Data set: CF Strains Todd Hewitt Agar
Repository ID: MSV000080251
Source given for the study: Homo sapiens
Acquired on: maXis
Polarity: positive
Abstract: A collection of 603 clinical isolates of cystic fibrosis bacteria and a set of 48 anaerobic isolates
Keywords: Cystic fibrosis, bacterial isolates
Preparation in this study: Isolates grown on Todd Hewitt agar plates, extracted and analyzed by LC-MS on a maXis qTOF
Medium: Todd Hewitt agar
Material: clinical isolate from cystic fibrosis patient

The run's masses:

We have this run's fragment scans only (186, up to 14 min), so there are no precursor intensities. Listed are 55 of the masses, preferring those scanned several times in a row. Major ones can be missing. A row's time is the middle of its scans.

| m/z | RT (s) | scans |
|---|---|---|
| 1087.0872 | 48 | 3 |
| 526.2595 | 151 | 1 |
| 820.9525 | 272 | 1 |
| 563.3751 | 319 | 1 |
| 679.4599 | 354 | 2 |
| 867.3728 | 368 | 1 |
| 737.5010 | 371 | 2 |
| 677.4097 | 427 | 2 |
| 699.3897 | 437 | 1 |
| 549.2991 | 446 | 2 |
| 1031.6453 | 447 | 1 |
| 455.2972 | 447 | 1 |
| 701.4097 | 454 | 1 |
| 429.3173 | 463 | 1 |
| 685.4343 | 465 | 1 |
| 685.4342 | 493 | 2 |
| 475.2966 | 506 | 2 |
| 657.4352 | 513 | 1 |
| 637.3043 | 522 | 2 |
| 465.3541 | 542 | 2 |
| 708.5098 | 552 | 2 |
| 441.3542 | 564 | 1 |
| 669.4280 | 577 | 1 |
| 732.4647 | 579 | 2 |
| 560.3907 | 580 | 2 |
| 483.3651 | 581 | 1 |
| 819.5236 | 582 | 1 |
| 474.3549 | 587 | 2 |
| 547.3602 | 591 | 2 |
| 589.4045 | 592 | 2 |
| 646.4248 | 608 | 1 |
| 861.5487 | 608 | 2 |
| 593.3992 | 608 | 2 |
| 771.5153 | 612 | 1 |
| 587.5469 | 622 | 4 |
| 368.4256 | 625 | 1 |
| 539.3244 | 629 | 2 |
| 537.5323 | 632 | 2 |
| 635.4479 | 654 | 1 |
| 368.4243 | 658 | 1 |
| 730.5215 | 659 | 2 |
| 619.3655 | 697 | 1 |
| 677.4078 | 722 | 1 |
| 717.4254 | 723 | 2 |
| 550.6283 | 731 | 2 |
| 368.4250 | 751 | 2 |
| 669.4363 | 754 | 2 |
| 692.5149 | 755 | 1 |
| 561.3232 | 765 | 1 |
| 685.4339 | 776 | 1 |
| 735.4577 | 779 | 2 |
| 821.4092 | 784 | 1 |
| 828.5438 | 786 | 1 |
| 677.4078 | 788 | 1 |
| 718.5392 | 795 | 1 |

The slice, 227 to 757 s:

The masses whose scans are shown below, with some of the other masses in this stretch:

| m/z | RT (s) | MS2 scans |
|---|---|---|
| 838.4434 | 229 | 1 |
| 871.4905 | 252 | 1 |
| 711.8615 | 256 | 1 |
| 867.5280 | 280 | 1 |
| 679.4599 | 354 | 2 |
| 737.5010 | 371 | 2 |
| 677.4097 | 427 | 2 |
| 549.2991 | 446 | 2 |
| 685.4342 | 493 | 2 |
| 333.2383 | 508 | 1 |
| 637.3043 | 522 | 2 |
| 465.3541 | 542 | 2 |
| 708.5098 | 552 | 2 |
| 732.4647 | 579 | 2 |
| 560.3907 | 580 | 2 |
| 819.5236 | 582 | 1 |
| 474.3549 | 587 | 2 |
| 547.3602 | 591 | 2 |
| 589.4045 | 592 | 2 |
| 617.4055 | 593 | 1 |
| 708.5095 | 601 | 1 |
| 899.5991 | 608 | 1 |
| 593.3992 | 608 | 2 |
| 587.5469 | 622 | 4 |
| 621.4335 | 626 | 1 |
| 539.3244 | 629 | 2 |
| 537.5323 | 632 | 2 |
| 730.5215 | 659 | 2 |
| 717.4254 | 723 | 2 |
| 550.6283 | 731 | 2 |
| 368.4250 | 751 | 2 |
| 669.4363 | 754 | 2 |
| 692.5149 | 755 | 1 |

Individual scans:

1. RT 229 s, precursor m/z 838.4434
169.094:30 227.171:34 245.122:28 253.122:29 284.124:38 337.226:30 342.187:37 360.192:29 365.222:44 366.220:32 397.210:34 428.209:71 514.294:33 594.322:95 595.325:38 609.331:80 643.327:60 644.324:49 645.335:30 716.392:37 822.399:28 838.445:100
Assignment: Ion C41H60N9O10+, likely [M+H]+ of C41H59N9O10; structure open. A better scan would help confirm this.
Possible structures for C41H59N9O10 [M+H]+ (probability): CCC(C)C(NC(=O)C1CCCN1C(=O)CNC(=O)C1CCCN1C(=O)C(Cc1ccccc1)NC(=O)C1CCCN1)C(=O)N1CCCC1C(=O)NC(CC(N)=O)C(=O)O (42%) | CC(C)CC(NC(=O)C1CCCN1C(=O)CNC(=O)C1CCCN1C(=O)C(Cc1ccccc1)NC(=O)C1CCCN1)C(=O)N1CCCC1C(=O)NC(CC(N)=O)C(=O)O (in silico) (4%) | none of these (54%)
Assigned peaks: 227.171 C8H19N8+ | 253.122 C17H17O2+ | 337.226 C22H29N2O+ | 716.392 C35H54N7O9+ | 838.445 precursor

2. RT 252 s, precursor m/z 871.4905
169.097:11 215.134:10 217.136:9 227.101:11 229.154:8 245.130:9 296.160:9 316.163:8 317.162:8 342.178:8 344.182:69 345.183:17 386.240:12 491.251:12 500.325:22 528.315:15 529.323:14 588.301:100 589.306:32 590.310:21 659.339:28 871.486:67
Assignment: Ion C43H67N8O11+, likely [M+H]+ of C43H66N8O11; structure open.
Assigned peaks: 169.097 C8H13N2O2+ | 229.154 C11H21N2O3+ | 871.486 precursor

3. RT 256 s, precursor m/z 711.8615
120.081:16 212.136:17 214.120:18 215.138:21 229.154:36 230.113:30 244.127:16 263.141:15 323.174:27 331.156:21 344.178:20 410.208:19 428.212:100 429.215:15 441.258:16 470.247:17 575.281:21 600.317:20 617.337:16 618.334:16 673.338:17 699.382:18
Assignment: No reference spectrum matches. No formula scored well. Fragments with one fitting formula: 120.081 C8H10N+.

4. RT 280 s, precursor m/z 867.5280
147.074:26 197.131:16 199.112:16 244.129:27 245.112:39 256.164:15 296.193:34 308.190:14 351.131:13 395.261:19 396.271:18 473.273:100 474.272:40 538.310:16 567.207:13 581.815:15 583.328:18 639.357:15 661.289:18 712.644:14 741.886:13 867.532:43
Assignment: Best ion formula, uncertain: C45H71N8O9+. A better scan would help confirm this.
Assigned peaks: 197.131 C15H17+ | 199.112 C14H15O+ | 256.164 C12H22N3O3+ | 296.193 C10H26N5O5+ | 567.207 C28H31N4O9+ | 867.532 precursor

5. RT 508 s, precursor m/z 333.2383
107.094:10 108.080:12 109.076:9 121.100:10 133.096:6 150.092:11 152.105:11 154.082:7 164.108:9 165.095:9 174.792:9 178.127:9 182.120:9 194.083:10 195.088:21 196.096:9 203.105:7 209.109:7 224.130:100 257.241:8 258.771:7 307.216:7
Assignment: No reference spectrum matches. No formula scored well. Fragments with one fitting formula: 133.096 C5H13N2O2+, 109.076 C6H9N2+.

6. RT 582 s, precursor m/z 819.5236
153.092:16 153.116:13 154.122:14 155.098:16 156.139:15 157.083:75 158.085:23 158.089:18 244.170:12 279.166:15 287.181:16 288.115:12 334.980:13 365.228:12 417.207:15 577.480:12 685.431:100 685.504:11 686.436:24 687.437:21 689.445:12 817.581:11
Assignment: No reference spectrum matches. No formula scored well. Fragments with one fitting formula: 156.139 C9H18NO+, 153.092 C9H13O2+.

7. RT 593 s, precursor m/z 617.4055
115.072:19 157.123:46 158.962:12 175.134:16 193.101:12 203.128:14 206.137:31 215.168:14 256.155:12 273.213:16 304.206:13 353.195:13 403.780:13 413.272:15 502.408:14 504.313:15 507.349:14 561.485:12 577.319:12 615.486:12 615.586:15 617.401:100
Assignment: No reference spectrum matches. No formula scored well. Fragments with one fitting formula: 157.123 C9H17O2+.

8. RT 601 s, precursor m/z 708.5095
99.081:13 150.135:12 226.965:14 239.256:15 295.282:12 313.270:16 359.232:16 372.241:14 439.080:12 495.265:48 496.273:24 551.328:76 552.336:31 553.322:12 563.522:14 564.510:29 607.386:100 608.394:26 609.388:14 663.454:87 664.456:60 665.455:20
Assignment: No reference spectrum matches. Tentative formulas, best first: C37H76NO7P2+, score 0.18. Losses from the precursor: C2H7N to 663.454. Fragments with one fitting formula: 99.081 C6H11O+.

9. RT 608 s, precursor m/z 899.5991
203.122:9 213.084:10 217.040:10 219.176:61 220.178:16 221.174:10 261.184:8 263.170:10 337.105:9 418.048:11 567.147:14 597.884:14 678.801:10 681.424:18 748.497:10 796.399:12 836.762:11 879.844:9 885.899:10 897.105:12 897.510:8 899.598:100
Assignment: Best ion formula, uncertain: C56H83O9+. This ion alone may not settle the call.

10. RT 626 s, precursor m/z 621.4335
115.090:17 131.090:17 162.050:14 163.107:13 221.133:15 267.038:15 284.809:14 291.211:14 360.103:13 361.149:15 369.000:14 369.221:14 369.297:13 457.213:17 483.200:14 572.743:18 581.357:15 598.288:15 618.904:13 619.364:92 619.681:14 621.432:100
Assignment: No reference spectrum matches. No formula scored well. Fragments with one fitting formula: 163.107 C6H15N2O3+.

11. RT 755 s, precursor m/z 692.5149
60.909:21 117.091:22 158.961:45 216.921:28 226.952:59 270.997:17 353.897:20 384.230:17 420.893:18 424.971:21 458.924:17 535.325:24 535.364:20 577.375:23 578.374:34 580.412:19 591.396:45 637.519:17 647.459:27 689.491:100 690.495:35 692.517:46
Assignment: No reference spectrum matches. No formula scored well. Losses from the precursor: C2H7N to 647.459. Fragments with one fitting formula: 117.091 C6H13O2+.

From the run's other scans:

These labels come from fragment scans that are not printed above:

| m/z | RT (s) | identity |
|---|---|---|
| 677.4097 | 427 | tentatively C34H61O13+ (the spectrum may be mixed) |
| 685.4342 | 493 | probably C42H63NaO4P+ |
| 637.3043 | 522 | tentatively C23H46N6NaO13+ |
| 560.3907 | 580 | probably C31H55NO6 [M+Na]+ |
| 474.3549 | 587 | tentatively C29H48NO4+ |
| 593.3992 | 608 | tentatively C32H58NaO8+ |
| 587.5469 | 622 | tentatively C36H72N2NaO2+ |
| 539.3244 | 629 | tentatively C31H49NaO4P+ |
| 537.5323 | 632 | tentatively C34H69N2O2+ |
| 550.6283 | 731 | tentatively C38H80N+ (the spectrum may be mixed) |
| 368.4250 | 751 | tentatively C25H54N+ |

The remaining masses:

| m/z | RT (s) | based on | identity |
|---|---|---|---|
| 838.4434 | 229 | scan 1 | probably C41H59N9O10 [M+H]+ |
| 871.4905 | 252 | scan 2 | probably C43H66N8O11 [M+H]+ |
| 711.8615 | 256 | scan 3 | not assigned |
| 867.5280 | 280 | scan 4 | tentatively C45H71N8O9+ |
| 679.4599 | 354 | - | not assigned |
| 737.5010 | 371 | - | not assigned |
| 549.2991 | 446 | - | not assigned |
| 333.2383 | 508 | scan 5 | not assigned |
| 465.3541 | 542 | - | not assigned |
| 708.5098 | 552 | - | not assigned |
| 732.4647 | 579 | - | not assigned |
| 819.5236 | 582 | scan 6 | not assigned |
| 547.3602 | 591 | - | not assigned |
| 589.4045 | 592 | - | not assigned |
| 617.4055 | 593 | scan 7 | not assigned |
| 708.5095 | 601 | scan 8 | not assigned |
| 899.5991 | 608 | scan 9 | tentatively C56H83O9+ |
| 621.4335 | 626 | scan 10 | not assigned |
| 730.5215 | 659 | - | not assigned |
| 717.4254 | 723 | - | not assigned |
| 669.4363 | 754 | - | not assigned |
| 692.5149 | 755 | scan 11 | not assigned |